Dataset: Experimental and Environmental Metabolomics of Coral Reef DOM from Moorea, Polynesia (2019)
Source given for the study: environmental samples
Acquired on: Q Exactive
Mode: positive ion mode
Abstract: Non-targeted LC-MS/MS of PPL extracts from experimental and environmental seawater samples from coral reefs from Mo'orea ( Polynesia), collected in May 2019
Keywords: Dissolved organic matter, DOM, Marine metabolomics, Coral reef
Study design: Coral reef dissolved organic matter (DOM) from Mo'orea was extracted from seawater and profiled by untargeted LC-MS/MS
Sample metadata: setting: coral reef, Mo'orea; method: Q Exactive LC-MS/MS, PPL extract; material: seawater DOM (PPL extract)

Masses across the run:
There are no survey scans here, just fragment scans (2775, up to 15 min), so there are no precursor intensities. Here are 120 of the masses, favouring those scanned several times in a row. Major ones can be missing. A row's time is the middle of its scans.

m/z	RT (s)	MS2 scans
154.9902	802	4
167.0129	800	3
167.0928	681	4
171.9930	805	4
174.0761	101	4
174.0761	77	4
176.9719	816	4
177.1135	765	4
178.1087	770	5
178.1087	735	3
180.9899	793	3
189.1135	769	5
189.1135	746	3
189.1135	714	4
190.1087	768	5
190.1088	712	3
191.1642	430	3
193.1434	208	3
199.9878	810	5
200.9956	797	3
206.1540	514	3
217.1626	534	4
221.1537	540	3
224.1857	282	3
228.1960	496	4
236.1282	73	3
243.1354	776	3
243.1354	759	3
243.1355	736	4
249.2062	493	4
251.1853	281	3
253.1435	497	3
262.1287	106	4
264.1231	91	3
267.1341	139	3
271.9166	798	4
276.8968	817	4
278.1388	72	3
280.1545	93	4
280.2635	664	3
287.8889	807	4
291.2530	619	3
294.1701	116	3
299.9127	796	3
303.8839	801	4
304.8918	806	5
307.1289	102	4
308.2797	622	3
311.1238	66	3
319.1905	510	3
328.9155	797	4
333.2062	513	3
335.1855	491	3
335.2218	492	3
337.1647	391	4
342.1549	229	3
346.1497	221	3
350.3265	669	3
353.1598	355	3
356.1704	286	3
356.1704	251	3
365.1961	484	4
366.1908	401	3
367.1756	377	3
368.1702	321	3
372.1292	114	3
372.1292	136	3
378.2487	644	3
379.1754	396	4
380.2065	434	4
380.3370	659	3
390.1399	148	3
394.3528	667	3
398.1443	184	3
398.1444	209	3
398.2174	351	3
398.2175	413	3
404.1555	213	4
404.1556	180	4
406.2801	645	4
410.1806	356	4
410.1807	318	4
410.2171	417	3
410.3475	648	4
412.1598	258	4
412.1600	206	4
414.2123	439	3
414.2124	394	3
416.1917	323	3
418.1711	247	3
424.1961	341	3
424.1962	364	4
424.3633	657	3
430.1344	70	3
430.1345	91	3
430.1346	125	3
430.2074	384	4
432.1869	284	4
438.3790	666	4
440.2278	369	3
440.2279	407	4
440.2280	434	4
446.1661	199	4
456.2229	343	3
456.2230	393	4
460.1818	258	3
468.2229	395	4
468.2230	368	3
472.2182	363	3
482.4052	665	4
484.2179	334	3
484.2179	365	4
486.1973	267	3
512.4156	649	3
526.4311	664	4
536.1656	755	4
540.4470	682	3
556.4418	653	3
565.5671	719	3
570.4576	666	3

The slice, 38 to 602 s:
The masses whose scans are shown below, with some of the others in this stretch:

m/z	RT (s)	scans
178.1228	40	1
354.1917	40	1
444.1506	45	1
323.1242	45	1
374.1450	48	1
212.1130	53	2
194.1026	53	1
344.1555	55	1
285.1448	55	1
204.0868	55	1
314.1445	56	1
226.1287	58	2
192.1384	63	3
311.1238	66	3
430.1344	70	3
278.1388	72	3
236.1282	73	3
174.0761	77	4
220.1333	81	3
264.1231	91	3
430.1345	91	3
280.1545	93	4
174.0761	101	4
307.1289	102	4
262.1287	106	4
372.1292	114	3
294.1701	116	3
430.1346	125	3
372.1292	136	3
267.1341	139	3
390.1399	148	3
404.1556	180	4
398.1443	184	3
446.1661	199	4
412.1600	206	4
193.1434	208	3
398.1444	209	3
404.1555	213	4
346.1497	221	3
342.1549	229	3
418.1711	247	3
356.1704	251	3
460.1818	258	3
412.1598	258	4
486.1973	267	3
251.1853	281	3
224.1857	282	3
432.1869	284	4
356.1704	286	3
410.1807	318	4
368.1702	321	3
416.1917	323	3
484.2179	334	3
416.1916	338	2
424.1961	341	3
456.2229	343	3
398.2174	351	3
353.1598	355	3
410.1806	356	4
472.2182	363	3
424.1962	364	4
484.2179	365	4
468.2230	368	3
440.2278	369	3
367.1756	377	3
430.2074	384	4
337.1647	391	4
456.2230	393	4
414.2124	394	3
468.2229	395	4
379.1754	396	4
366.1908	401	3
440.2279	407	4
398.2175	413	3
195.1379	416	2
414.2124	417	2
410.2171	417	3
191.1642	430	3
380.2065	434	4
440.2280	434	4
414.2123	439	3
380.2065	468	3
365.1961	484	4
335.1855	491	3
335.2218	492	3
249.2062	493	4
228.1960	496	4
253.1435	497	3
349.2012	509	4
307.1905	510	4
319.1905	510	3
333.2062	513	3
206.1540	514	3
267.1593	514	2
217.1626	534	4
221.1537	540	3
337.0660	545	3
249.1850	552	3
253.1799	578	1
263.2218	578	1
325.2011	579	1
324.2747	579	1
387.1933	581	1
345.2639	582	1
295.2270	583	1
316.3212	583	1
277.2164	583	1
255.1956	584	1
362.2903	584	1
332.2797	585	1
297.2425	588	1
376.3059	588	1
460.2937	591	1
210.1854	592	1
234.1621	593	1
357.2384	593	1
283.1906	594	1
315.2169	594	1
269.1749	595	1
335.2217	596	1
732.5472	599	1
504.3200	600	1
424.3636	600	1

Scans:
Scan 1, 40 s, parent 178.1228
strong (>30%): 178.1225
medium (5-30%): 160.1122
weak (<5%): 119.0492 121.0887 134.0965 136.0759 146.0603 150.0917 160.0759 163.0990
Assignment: Likely formula C11H15NO ([M+H]+, ion C11H16NO+). Confidence 0.82.
Assigned peaks:
- m/z 178.1225 precursor
- m/z 163.0990 C10H13NO+•
- m/z 160.1122 C11H14N+ (H2O lost)
- m/z 150.0917 C9H12NO+ (C2H4 lost)
- m/z 136.0759 C8H10NO+ (C3H6 lost)
- m/z 134.0965 C9H12N+ (C2H4O lost)
- m/z 121.0887 C8H11N+•
- m/z 119.0492 C8H7O+ (C3H9N lost)
Ranked candidates for C11H15NO [M+H]+:
- 4-(5-ethyl-2-pyridinyl)butan-2-one, CCc1ccc(CCC(C)=O)nc1 (0.23)
- not listed (0.77)

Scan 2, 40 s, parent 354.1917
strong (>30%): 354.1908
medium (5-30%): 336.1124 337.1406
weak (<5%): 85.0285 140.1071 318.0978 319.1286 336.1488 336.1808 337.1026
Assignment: Best ion formula, uncertain: C18H28NO6+. This ion alone may not settle the call. Confidence 0.62.
Assigned peaks:
- m/z 354.1908 precursor
- m/z 336.1808 C18H26NO5+ (H2O lost)
- m/z 140.1071 C8H14NO+
- m/z 85.0285 C4H5O2+

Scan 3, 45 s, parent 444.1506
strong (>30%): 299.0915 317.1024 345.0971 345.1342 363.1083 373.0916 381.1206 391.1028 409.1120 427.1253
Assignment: Likely formula C19H22O11 ([M+NH4]+, ion C19H26NO11+). Confidence 0.98.
Assigned peaks:
- m/z 409.1120 C19H21O10+ (H2O + NH3 lost)
- m/z 391.1028 C19H19O9+ (2 H2O + NH3 lost)
- m/z 373.0916 C19H17O8+
- m/z 363.1083 C18H19O8+
- m/z 345.0971 C18H17O7+
- m/z 317.1024 C17H17O6+
- m/z 299.0915 C17H15O5+

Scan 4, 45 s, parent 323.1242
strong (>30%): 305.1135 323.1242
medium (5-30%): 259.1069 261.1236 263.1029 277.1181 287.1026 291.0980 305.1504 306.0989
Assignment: Ion formula C15H19N2O6+; adduct and structure open. Confidence 0.99.
Assigned peaks:
- m/z 323.1242 precursor
- m/z 305.1135 C15H17N2O5+ (H2O lost)
- m/z 291.0980 C14H15N2O5+ (CH4O lost)
- m/z 287.1026 C15H15N2O4+ (2 H2O lost)
- m/z 277.1181 C14H17N2O4+ (CH2O2 lost)
- m/z 263.1029 C13H15N2O4+ (C2H4O2 lost)
- m/z 261.1236 C14H17N2O3+ (CH2O3 lost)

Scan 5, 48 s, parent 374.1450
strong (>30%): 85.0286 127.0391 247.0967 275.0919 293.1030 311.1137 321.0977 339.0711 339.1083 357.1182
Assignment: Likely formula C16H20O9 ([M+NH4]+, ion C16H24NO9+). Confidence 0.96.
Assigned peaks:
- m/z 357.1182 C16H21O9+ (NH3 lost)
- m/z 339.1083 C16H19O8+ (H2O + NH3 lost)
- m/z 321.0977 C16H17O7+ (2 H2O + NH3 lost)
- m/z 311.1137 C15H19O7+ (CH5NO2 lost)
- m/z 293.1030 C15H17O6+
- m/z 275.0919 C15H15O5+
- m/z 247.0967 C14H15O4+
- m/z 127.0391 C6H7O3+
- m/z 85.0286 C4H5O2+

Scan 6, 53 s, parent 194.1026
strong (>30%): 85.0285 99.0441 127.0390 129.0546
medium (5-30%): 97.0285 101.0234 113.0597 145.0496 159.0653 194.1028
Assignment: Likely formula C7H12O5 ([M+NH4]+, ion C7H16NO5+). Confidence 0.98.
Assigned peaks:
- m/z 194.1028 precursor
- m/z 159.0653 C7H11O4+ (H2O + NH3 lost)
- m/z 145.0496 C6H9O4+
- m/z 129.0546 C6H9O3+
- m/z 127.0390 C6H7O3+
- m/z 113.0597 C6H9O2+
- m/z 101.0234 C4H5O3+
- m/z 99.0441 C5H7O2+
- m/z 97.0285 C5H5O2+
- m/z 85.0285 C4H5O2+

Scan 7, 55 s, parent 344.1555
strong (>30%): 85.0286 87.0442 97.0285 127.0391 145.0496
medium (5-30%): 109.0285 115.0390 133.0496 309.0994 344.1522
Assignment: Likely formula C12H22O10 ([M+NH4]+, ion C12H26NO10+). Confidence 0.97. Class: Organooxygen compounds.
Assigned peaks:
- m/z 344.1522 precursor
- m/z 145.0496 C6H9O4+
- m/z 133.0496 C5H9O4+
- m/z 127.0391 C6H7O3+
- m/z 115.0390 C5H7O3+
- m/z 109.0285 C6H5O2+
- m/z 97.0285 C5H5O2+
- m/z 87.0442 C4H7O2+
- m/z 85.0286 C4H5O2+

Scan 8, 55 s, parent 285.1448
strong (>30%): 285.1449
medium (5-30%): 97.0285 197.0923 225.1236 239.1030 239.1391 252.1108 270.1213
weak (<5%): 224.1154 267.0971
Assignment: Likely formula C13H20N2O5 ([M+H]+, ion C13H21N2O5+). Confidence 0.97. Class: Carboxylic acids and derivatives.
Assigned peaks:
- m/z 285.1449 precursor
- m/z 270.1213 C12H18N2O5+•
- m/z 252.1108 C12H16N2O4+•
- m/z 239.1391 C12H19N2O3+ (CH2O2 lost)
- m/z 239.1030 C11H15N2O4+ (C2H6O lost)
- m/z 225.1236 C11H17N2O3+ (C2H4O2 lost)
- m/z 224.1154 C11H16N2O3+•
- m/z 197.0923 C9H13N2O3+ (C4H8O2 lost)
- m/z 97.0285 C5H5O2+
Ranked candidates for C13H20N2O5 [M+H]+:
- Palythene, CC=CNC1=C(OC)C(=NCC(=O)O)CC(O)(CO)C1 (0.31)
- not listed (0.69)

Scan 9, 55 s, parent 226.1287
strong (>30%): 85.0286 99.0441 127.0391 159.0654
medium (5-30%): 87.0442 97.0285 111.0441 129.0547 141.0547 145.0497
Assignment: Likely formula C8H16O6 ([M+NH4]+, ion C8H20NO6+). Confidence 0.97. Class: Organooxygen compounds.
Assigned peaks:
- m/z 159.0654 C7H11O4+
- m/z 145.0497 C6H9O4+
- m/z 141.0547 C7H9O3+
- m/z 129.0547 C6H9O3+
- m/z 127.0391 C6H7O3+
- m/z 111.0441 C6H7O2+
- m/z 99.0441 C5H7O2+
- m/z 97.0285 C5H5O2+
- m/z 87.0442 C4H7O2+
- m/z 85.0286 C4H5O2+

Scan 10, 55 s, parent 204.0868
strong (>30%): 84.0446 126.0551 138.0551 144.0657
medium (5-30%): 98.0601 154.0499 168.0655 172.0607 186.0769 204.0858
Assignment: Ion formula C8H14NO5+; adduct and structure open. Confidence 1.00.
Assigned peaks:
- m/z 204.0858 precursor
- m/z 186.0769 C8H12NO4+ (H2O lost)
- m/z 172.0607 C7H10NO4+ (CH4O lost)
- m/z 168.0655 C8H10NO3+ (2 H2O lost)
- m/z 154.0499 C7H8NO3+
- m/z 144.0657 C6H10NO3+ (C2H4O2 lost)
- m/z 138.0551 C7H8NO2+
- m/z 126.0551 C6H8NO2+ (C2H6O3 lost)
- m/z 98.0601 C5H8NO+
- m/z 84.0446 C4H6NO+

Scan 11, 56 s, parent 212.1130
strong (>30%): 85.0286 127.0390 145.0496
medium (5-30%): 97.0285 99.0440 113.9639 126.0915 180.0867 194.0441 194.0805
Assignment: Likely formula C7H14O6 ([M+NH4]+, ion C7H18NO6+). Confidence 0.94.
Assigned peaks:
- m/z 180.0867 C6H14NO5+ (CH4O lost)
- m/z 145.0496 C6H9O4+
- m/z 127.0390 C6H7O3+
- m/z 99.0440 C5H7O2+
- m/z 97.0285 C5H5O2+
- m/z 85.0286 C4H5O2+

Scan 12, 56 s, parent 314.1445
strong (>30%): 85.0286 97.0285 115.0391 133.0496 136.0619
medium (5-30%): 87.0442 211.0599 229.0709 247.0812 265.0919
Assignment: Likely formula C11H20O9 ([M+NH4]+, ion C11H24NO9+). Confidence 0.97. Class: Organooxygen compounds.
Assigned peaks:
- m/z 265.0919 C10H17O8+
- m/z 247.0812 C10H15O7+
- m/z 229.0709 C10H13O6+
- m/z 211.0599 C10H11O5+
- m/z 133.0496 C5H9O4+
- m/z 115.0391 C5H7O3+
- m/z 97.0285 C5H5O2+
- m/z 87.0442 C4H7O2+
- m/z 85.0286 C4H5O2+

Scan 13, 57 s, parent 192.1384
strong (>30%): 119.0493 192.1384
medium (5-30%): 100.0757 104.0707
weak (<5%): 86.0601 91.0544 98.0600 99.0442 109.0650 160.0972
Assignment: Ion formula C12H18NO+; adduct and structure open. Confidence 1.00. Class: Benzene and substituted derivatives.
Assigned peaks:
- m/z 192.1384 precursor
- m/z 119.0493 C8H7O+ (C4H11N lost)
- m/z 100.0757 C5H10NO+ (C7H8 lost)

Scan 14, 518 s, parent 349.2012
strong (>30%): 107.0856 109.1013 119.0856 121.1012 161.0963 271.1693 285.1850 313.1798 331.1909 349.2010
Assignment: Likely formula C20H28O5 ([M+H]+, ion C20H29O5+). Confidence 0.86.
Assigned peaks:
- m/z 349.2010 precursor
- m/z 331.1909 C20H27O4+ (H2O lost)
- m/z 313.1798 C20H25O3+ (2 H2O lost)
- m/z 285.1850 C19H25O2+ (CH2O2 + H2O lost)
- m/z 271.1693 C18H23O2+ (C2H6O3 lost)
- m/z 161.0963 C11H13O+
- m/z 121.1012 C9H13+
- m/z 119.0856 C9H11+
- m/z 109.1013 C8H13+
- m/z 107.0856 C8H11+

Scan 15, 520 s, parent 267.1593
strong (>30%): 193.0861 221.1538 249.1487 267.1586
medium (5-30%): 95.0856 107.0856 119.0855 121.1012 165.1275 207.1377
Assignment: Ion formula C15H23O4+; adduct and structure open. Confidence 1.00.
Assigned peaks:
- m/z 267.1586 precursor
- m/z 249.1487 C15H21O3+ (H2O lost)
- m/z 221.1538 C14H21O2+ (CH2O2 lost)
- m/z 207.1377 C13H19O2+ (C2H4O2 lost)
- m/z 193.0861 C11H13O3+ (C4H10O lost)
- m/z 165.1275 C11H17O+
- m/z 121.1012 C9H13+
- m/z 119.0855 C9H11+
- m/z 107.0856 C8H11+
- m/z 95.0856 C7H11+
Ranked candidates for C15H22O4 [M+H]+:
- CCC(C)C(=O)C1C(=O)C(C)=C(OC)C(C)(C)C1=O (0.08)
- CCCCC(=O)C1C(=O)C(C)=C(OC)C(C)(C)C1=O (0.04)
- not listed (0.88)

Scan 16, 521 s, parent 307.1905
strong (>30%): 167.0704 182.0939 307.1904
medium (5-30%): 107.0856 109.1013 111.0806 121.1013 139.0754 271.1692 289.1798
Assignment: Ion formula C18H27O4+; adduct and structure open. Confidence 1.00.
Assigned peaks:
- m/z 307.1904 precursor
- m/z 289.1798 C18H25O3+ (H2O lost)
- m/z 271.1692 C18H23O2+ (2 H2O lost)
- m/z 182.0939 C10H14O3+•
- m/z 167.0704 C9H11O3+
- m/z 139.0754 C8H11O2+
- m/z 121.1013 C9H13+
- m/z 111.0806 C7H11O+
- m/z 109.1013 C8H13+
- m/z 107.0856 C8H11+

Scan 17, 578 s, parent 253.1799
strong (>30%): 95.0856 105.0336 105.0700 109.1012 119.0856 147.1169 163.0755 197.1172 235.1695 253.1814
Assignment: Likely formula C15H24O3 ([M+H]+, ion C15H25O3+). Confidence 0.95.
Assigned peaks:
- m/z 253.1814 precursor
- m/z 235.1695 C15H23O2+ (H2O lost)
- m/z 197.1172 C11H17O3+ (C4H8 lost)
- m/z 147.1169 C11H15+
- m/z 119.0856 C9H11+
- m/z 109.1012 C8H13+
- m/z 105.0700 C8H9+
- m/z 105.0336 C7H5O+
- m/z 95.0856 C7H11+

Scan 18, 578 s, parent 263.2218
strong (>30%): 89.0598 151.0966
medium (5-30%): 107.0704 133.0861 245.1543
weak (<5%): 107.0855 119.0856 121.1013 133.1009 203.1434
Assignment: Tentatively 2-[2-(2-octoxyethoxy)ethoxy]ethanol, CCCCCCCCOCCOCCOCCO or a related isomer (C14H30O4, [M+H]+). Confidence 0.50.
Assigned peaks:
- m/z 151.0966 C6H15O4+
- m/z 107.0704 C4H11O3+
Ranked candidates for C14H30O4 [M+H]+:
- 2-[2-(2-octoxyethoxy)ethoxy]ethanol, CCCCCCCCOCCOCCOCCO (0.14)
- not listed (0.86)

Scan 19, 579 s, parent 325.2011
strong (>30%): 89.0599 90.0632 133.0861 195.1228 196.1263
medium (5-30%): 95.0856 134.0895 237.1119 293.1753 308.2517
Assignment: Likely formula C18H28O5 ([M+H]+, ion C18H29O5+). Confidence 0.86.
Assigned peaks:
- m/z 293.1753 C17H25O4+ (CH4O lost)
- m/z 237.1119 C13H17O4+ (C5H12O lost)
- m/z 195.1228 C8H19O5+
- m/z 95.0856 C7H11+

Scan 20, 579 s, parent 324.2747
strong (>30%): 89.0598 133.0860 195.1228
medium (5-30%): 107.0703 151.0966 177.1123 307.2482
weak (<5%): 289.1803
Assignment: Likely CCCCCCCCOCCOCCOCCOCCO (C16H34O5, [M+NH4]+). Confidence 0.72. Class: Organooxygen compounds.
Assigned peaks:
- m/z 307.2482 C16H35O5+ (NH3 lost)
- m/z 195.1228 C8H19O5+
- m/z 177.1123 C8H17O4+
- m/z 151.0966 C6H15O4+
- m/z 133.0860 C6H13O3+
- m/z 107.0703 C4H11O3+
- m/z 89.0598 C4H9O2+
Ranked candidates for C16H34O5 [M+NH4]+:
- CCCCCCCCOCCOCCOCCOCCO (0.72)
- not listed (0.28)

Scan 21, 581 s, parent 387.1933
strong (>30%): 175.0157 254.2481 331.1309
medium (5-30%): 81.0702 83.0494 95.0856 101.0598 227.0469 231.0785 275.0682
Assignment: Likely formula C21H26N2O5 ([M+H]+, ion C21H27N2O5+).

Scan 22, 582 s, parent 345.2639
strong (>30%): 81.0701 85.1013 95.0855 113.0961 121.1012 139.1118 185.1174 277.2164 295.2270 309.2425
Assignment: Tentatively the lipid FA 18:1;O3 methyl ester (C19H36O5, [M+H]+). Confidence 0.54.
Assigned peaks:
- m/z 309.2425 C19H33O3+ (2 H2O lost)
- m/z 295.2270 C18H31O3+
- m/z 277.2164 C18H29O2+
- m/z 185.1174 C10H17O3+
- m/z 139.1118 C9H15O+
- m/z 121.1012 C9H13+
- m/z 113.0961 C7H13O+
- m/z 95.0855 C7H11+
- m/z 85.1013 C6H13+
- m/z 81.0701 C6H9+

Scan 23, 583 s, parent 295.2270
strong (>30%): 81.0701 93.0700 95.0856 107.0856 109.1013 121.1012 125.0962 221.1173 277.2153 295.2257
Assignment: Ion formula C18H31O3+; adduct and structure open. Confidence 1.00.
Assigned peaks:
- m/z 295.2257 precursor
- m/z 125.0962 C8H13O+
- m/z 121.1012 C9H13+
- m/z 109.1013 C8H13+
- m/z 107.0856 C8H11+
- m/z 95.0856 C7H11+
- m/z 93.0700 C7H9+
- m/z 81.0701 C6H9+

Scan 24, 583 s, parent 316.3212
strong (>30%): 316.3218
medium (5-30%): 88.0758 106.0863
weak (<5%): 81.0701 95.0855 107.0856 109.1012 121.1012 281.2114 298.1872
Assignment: Best ion formula, uncertain: C19H42NO2+. This scan alone may not settle the call. Confidence 0.83.
Assigned peaks:
- m/z 316.3218 precursor
- m/z 121.1012 C9H13+
- m/z 109.1012 C8H13+
- m/z 107.0856 C8H11+
- m/z 106.0863 C4H12NO2+
- m/z 95.0855 C7H11+
- m/z 88.0758 C4H10NO+
- m/z 81.0701 C6H9+
Ranked candidates:
- 2-[2-hydroxyethyl(pentadecyl)amino]ethanol, CCCCCCCCCCCCCCCN(CCO)CCO as [M+H]+ (0.09)
- FA 19:0, CCCCCCCCCCCCCCCCCCC(=O)O as [M+NH4]+ (0.07)
- not listed (0.84)

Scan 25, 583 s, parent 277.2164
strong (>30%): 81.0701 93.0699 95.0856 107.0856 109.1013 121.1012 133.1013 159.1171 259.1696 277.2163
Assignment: Ion formula C18H29O2+; adduct and structure open. Confidence 1.00.
Assigned peaks:
- m/z 277.2163 precursor
- m/z 159.1171 C12H15+
- m/z 133.1013 C10H13+
- m/z 121.1012 C9H13+
- m/z 109.1013 C8H13+
- m/z 107.0856 C8H11+
- m/z 95.0856 C7H11+
- m/z 93.0699 C7H9+
- m/z 81.0701 C6H9+

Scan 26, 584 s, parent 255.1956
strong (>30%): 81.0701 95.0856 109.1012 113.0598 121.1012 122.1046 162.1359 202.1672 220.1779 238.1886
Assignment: Likely formula C15H26O3 ([M+H]+, ion C15H27O3+). Confidence 0.83.
Assigned peaks:
- m/z 121.1012 C9H13+
- m/z 113.0598 C6H9O2+
- m/z 109.1012 C8H13+
- m/z 95.0856 C7H11+
- m/z 81.0701 C6H9+

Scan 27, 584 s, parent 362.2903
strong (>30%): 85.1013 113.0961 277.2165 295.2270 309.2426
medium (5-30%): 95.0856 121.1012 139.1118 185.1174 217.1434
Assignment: Appears at about the same time as scan 22, and together they fit one molecule, C19H36O5, as [M+H]+ there and [M+NH4]+ here. Tentatively the lipid FA 18:1;O3 methyl ester (C19H36O5, [M+NH4]+). Confidence 0.56.
Assigned peaks:
- m/z 309.2426 C19H33O3+ (2 H2O + NH3 lost)
- m/z 295.2270 C18H31O3+
- m/z 277.2165 C18H29O2+
- m/z 217.1434 C11H21O4+
- m/z 185.1174 C10H17O3+
- m/z 139.1118 C9H15O+
- m/z 121.1012 C9H13+
- m/z 113.0961 C7H13O+
- m/z 95.0856 C7H11+
- m/z 85.1013 C6H13+

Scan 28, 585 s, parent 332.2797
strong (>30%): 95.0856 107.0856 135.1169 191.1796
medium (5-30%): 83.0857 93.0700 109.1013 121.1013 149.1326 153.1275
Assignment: Likely formula C18H34O4 ([M+NH4]+, ion C18H38NO4+). Confidence 0.88.
Assigned peaks:
- m/z 153.1275 C10H17O+
- m/z 149.1326 C11H17+
- m/z 135.1169 C10H15+
- m/z 121.1013 C9H13+
- m/z 109.1013 C8H13+
- m/z 107.0856 C8H11+
- m/z 95.0856 C7H11+
- m/z 93.0700 C7H9+
- m/z 83.0857 C6H11+
Ranked candidates for C18H34O4 [M+NH4]+:
- CC(C)CC(C)(C#CC(C)(CC(C)C)OCCO)OCCO (0.29)
- not listed (0.71)

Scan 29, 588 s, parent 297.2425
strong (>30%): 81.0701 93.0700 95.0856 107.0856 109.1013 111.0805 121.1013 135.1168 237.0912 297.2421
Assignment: Tentatively the lipid FA 18:2;O (C18H32O3, [M+H]+). Confidence 0.52.
Assigned peaks:
- m/z 297.2421 precursor
- m/z 135.1168 C10H15+
- m/z 121.1013 C9H13+
- m/z 111.0805 C7H11O+
- m/z 109.1013 C8H13+
- m/z 107.0856 C8H11+
- m/z 95.0856 C7H11+
- m/z 93.0700 C7H9+
- m/z 81.0701 C6H9+

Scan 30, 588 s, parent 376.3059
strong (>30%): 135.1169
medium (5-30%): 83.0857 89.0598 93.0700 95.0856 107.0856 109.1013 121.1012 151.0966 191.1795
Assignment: Likely formula C20H38O5 ([M+NH4]+, ion C20H42NO5+). Confidence 0.89.
Assigned peaks:
- m/z 191.1795 C14H23+
- m/z 151.0966 C6H15O4+
- m/z 135.1169 C10H15+
- m/z 121.1012 C9H13+
- m/z 109.1013 C8H13+
- m/z 107.0856 C8H11+
- m/z 95.0856 C7H11+
- m/z 93.0700 C7H9+
- m/z 83.0857 C6H11+

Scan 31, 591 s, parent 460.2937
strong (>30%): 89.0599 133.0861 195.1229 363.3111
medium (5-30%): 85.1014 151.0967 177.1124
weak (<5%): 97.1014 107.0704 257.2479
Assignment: [M+NH4]+ of C20H42O8S; probably CCCCCCCCCCCCOCCOCCOCCOCCOS(=O)(=O)O or a near isomer. Confidence 0.75.
Assigned peaks:
- m/z 363.3111 C20H43O5+ (H3NO3S lost)
- m/z 257.2479 C16H33O2+
- m/z 195.1229 C8H19O5+
- m/z 177.1124 C8H17O4+
- m/z 151.0967 C6H15O4+
- m/z 133.0861 C6H13O3+
- m/z 107.0704 C4H11O3+
- m/z 89.0599 C4H9O2+
- m/z 85.1014 C6H13+

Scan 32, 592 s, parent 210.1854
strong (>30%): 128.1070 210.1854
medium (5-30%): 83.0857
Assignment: Likely formula C13H23NO ([M+H]+, ion C13H24NO+). Confidence 0.97.
Assigned peaks:
- m/z 210.1854 precursor
- m/z 128.1070 C7H14NO+ (C6H10 lost)
- m/z 83.0857 C6H11+
Ranked candidates for C13H23NO [M+H]+:
- N,N-dicyclohexylformamide, O=CN(C1CCCCC1)C1CCCCC1 (0.40)
- N-cyclohexylcyclohexanecarboxamide, O=C(NC1CCCCC1)C1CCCCC1 (0.07)
- not listed (0.53)

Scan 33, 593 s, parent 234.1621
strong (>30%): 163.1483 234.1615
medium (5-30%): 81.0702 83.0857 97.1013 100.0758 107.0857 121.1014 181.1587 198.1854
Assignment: Best ion formula, uncertain: C12H25ClNO+. Confidence 0.79.
Assigned peaks:
- m/z 234.1615 precursor
- m/z 198.1854 C12H24NO+ (HCl lost)
- m/z 121.1014 C9H13+
- m/z 107.0857 C8H11+
- m/z 100.0758 C5H10NO+
- m/z 97.1013 C7H13+
- m/z 83.0857 C6H11+
- m/z 81.0702 C6H9+

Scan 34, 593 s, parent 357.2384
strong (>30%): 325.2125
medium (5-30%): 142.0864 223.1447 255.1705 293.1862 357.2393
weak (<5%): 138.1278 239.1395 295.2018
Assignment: Likely formula C18H32N2O5 ([M+H]+, ion C18H33N2O5+). Confidence 0.90.
Assigned peaks:
- m/z 357.2393 precursor
- m/z 325.2125 C17H29N2O4+ (CH4O lost)
- m/z 295.2018 C16H27N2O3+ (C2H6O2 lost)
- m/z 293.1862 C16H25N2O3+
- m/z 255.1705 C13H23N2O3+
- m/z 223.1447 C12H19N2O2+
- m/z 142.0864 C7H12NO2+

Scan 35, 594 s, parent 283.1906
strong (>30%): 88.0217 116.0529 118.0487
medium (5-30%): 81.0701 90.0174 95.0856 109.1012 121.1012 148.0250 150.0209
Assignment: Ion formula C16H27O4+; adduct and structure open. This scan alone may not settle the call. Some main peaks are unassigned, so the spectrum may be mixed.

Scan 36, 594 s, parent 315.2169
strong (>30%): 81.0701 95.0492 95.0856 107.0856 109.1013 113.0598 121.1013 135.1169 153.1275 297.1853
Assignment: Best ion formula, uncertain: C17H31O5+. Confidence 0.54.
Assigned peaks:
- m/z 153.1275 C10H17O+
- m/z 135.1169 C10H15+
- m/z 121.1013 C9H13+
- m/z 113.0598 C6H9O2+
- m/z 109.1013 C8H13+
- m/z 107.0856 C8H11+
- m/z 95.0856 C7H11+
- m/z 95.0492 C6H7O+
- m/z 81.0701 C6H9+

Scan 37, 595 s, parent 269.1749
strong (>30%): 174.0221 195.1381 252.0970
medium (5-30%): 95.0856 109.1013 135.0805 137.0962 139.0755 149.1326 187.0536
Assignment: Likely formula C15H24O4 ([M+H]+, ion C15H25O4+). Confidence 0.88.
Assigned peaks:
- m/z 195.1381 C12H19O2+ (C3H6O2 lost)
- m/z 149.1326 C11H17+
- m/z 139.0755 C8H11O2+
- m/z 137.0962 C9H13O+
- m/z 135.0805 C9H11O+
- m/z 109.1013 C8H13+
- m/z 95.0856 C7H11+

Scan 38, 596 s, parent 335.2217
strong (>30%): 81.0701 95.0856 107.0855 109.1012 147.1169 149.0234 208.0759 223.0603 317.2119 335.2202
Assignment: Likely formula C20H30O4 ([M+H]+, ion C20H31O4+). Confidence 0.83.
Assigned peaks:
- m/z 335.2202 precursor
- m/z 317.2119 C20H29O3+ (H2O lost)
- m/z 149.0234 C8H5O3+
- m/z 147.1169 C11H15+
- m/z 109.1012 C8H13+
- m/z 107.0855 C8H11+
- m/z 95.0856 C7H11+
- m/z 81.0701 C6H9+
Ranked candidates for C20H30O4 [M+H]+:
- COC(=O)C1(C)CCCC2(C)C1CCC13CC(CCC21)C(=O)C3O (0.08)
- CC(C)C1=CC23CCC4C(C)(C(=O)O)CCCC4(C)C2CC1OO3 (0.05)
- CC1(C(=O)O)CCCC2(C)C3CCC4CC3(CCC12)CC4C(=O)O (0.05)
- 15-Hydroperoxyabietic acid, COC(=O)C1CCCC2(C)C3CCC(C(C)(C)OO)=CC3=CCC12 (0.03)
- not listed (0.79)

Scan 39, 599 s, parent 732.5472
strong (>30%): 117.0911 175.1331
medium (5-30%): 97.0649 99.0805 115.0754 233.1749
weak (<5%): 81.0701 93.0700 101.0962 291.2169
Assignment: [M+NH4]+ of C36H74O13; best candidate, uncertain: PPG (12), CC(O)COC(C)COC(C)COC(C)COC(C)COC(C)COC(C)COC(C)COC(C)COC(C)COC(C)COC(C)CO. Confidence 0.67.
Assigned peaks:
- m/z 233.1749 C12H25O4+
- m/z 175.1331 C9H19O3+
- m/z 117.0911 C6H13O2+
- m/z 115.0754 C6H11O2+
- m/z 101.0962 C6H13O+
- m/z 99.0805 C6H11O+
- m/z 97.0649 C6H9O+
Ranked candidates for C36H74O13 [M+NH4]+:
- PPG (12), CC(O)COC(C)COC(C)COC(C)COC(C)COC(C)COC(C)COC(C)COC(C)COC(C)COC(C)COC(C)CO (0.67)
- OCCCOCCCOCCCOCCCOCCCOCCCOCCCOCCCOCCCOCCCOCCCOCCCO (0.05)
- not listed (0.28)

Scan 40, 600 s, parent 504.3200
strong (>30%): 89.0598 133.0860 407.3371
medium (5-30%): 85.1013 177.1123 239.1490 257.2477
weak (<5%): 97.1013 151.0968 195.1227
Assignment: [M+NH4]+ of C22H46O9S; probably C12-alkyl-5-ethoxy-sulfate, CCCCCCCCCCCCOCCOCCOCCOCCOCCOS(=O)(=O)O or a near isomer. Confidence 0.74. Class: Organic sulfuric acids and derivatives.
Assigned peaks:
- m/z 407.3371 C22H47O6+ (H3NO3S lost)
- m/z 257.2477 C16H33O2+
- m/z 239.1490 C10H23O6+
- m/z 177.1123 C8H17O4+
- m/z 151.0968 C6H15O4+
- m/z 133.0860 C6H13O3+
- m/z 97.1013 C7H13+
- m/z 89.0598 C4H9O2+
- m/z 85.1013 C6H13+

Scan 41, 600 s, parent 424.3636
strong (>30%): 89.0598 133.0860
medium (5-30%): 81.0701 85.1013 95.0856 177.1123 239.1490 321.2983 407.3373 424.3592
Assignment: [M+NH4]+ of C22H46O6; probably Laureth-5, CCCCCCCCCCCCOCCOCCOCCOCCOCCO or a near isomer. Confidence 0.77. Class: Organooxygen compounds.
Assigned peaks:
- m/z 424.3592 precursor
- m/z 407.3373 C22H47O6+ (NH3 lost)
- m/z 239.1490 C10H23O6+
- m/z 95.0856 C7H11+
- m/z 85.1013 C6H13+
- m/z 81.0701 C6H9+

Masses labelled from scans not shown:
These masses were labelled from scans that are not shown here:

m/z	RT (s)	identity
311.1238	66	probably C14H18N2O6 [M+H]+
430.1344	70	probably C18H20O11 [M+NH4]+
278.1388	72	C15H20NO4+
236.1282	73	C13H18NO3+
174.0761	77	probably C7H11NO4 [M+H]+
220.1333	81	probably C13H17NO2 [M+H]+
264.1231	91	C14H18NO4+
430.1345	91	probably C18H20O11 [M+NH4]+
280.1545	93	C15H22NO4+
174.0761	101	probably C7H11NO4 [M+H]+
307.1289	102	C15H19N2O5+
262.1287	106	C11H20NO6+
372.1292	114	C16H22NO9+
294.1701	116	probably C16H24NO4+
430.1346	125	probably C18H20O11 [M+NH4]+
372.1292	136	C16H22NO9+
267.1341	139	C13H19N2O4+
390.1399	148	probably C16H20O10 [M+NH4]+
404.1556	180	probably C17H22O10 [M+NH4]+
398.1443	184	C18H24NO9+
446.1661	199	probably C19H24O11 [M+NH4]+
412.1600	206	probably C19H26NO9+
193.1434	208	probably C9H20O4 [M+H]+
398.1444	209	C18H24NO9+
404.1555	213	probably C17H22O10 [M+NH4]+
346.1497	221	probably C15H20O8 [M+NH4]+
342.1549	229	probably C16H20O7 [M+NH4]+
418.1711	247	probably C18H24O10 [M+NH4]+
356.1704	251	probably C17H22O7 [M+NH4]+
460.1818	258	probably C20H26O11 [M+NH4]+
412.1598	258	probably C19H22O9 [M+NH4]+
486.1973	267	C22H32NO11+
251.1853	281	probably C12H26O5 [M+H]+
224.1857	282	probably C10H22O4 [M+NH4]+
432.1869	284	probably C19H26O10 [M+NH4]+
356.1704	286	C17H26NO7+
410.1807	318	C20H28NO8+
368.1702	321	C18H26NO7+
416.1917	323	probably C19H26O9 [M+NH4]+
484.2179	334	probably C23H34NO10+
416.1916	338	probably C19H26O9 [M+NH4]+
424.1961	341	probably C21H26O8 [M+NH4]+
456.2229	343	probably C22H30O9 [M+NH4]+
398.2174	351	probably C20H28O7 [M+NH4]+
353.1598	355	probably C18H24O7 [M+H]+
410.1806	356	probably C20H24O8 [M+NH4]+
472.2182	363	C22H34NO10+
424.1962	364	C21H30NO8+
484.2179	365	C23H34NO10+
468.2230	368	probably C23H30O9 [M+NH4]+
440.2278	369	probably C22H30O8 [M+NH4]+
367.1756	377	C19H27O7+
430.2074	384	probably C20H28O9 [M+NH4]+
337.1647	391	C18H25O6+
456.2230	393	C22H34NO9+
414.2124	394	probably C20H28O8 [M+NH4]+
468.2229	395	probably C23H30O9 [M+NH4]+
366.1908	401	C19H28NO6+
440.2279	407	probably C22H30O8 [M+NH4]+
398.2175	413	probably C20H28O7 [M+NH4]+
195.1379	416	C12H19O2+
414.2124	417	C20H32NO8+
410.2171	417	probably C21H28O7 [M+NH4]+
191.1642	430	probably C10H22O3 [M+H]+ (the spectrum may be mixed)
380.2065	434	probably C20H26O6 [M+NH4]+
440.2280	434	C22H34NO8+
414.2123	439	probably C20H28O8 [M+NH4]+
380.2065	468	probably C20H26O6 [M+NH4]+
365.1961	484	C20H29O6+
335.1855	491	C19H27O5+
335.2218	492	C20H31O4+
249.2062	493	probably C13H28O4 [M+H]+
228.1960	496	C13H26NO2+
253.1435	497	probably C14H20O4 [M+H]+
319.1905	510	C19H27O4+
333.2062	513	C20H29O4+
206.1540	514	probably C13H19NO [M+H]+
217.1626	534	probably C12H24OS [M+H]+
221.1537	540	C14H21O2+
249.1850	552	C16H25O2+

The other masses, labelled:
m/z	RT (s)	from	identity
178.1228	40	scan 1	probably C11H15NO [M+H]+
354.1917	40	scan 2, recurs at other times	tentatively C18H28NO6+ (perhaps background, or a peak's tail)
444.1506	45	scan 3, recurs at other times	probably C19H22O11 [M+NH4]+ (perhaps background, or a peak's tail)
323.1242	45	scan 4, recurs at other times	C15H19N2O6+ (perhaps background, or a peak's tail)
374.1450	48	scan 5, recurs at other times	probably C16H20O9 [M+NH4]+ (perhaps background, or a peak's tail)
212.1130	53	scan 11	probably C7H14O6 [M+NH4]+
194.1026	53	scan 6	probably C7H12O5 [M+NH4]+
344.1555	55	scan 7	probably C12H22O10 [M+NH4]+
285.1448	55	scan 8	probably C13H20N2O5 [M+H]+
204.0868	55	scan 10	C8H14NO5+
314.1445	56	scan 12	probably C11H20O9 [M+NH4]+
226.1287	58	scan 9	probably C8H16O6 [M+NH4]+
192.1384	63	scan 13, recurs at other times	C12H18NO+ (perhaps background, or a peak's tail)
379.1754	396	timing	probably [M+H-H2O]+ of the molecule that gives 414.2124 (C20H28O8)
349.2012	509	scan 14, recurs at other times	probably C20H28O5 [M+H]+ (perhaps background, or a peak's tail)
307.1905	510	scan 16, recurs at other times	C18H27O4+ (perhaps background, or a peak's tail)
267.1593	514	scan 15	C15H23O4+
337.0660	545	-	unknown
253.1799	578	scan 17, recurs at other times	probably C15H24O3 [M+H]+ (perhaps background, or a peak's tail)
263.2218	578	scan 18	tentatively 2-[2-(2-octoxyethoxy)ethoxy]ethanol or an isomer, C14H30O4 [M+H]+, usually a lab contaminant
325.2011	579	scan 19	probably C18H28O5 [M+H]+
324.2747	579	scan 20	likely CCCCCCCCOCCOCCOCCOCCO, C16H34O5 [M+NH4]+, usually a lab contaminant
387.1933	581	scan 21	probably C21H26N2O5 [M+H]+
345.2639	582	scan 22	tentatively FA 18:1;O3 methyl ester, C19H36O5 [M+H]+
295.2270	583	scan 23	C18H31O3+
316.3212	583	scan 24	tentatively C19H42NO2+
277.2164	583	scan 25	C18H29O2+
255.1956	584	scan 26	probably C15H26O3 [M+H]+
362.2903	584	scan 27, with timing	probably [M+NH4]+ of the molecule that gives 345.2639 (tentatively FA 18:1;O3 methyl ester)
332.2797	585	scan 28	probably C18H34O4 [M+NH4]+
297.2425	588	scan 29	tentatively FA 18:2;O, C18H32O3 [M+H]+
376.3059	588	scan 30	probably C20H38O5 [M+NH4]+
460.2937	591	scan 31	likely CCCCCCCCCCCCOCCOCCOCCOCCOS(=O)(=O)O or an isomer, C20H42O8S [M+NH4]+, usually a lab contaminant
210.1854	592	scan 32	probably C13H23NO [M+H]+
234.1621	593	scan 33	tentatively C12H25ClNO+
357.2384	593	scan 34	probably C18H32N2O5 [M+H]+
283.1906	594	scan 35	probably C16H27O4+ (the spectrum may be mixed)
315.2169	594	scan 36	tentatively C17H31O5+
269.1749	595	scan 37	probably C15H24O4 [M+H]+
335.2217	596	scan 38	probably C20H30O4 [M+H]+
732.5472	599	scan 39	tentatively PPG (12), C36H74O13 [M+NH4]+, usually a lab contaminant
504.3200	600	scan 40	likely C12-alkyl-5-ethoxy-sulfate or an isomer, C22H46O9S [M+NH4]+, usually a lab contaminant
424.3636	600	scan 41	likely Laureth-5 or an isomer, C22H46O6 [M+NH4]+, usually a lab contaminant

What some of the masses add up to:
- At 394 s, 2 masses probably come from one molecule, C20H28O8: 414.2124 [M+NH4]+ and 379.1754 [M+H-H2O]+.
- At 582 s, 2 masses probably come from one molecule, tentatively FA 18:1;O3 methyl ester (C19H36O5): 345.2639 [M+H]+ and 362.2903 [M+NH4]+.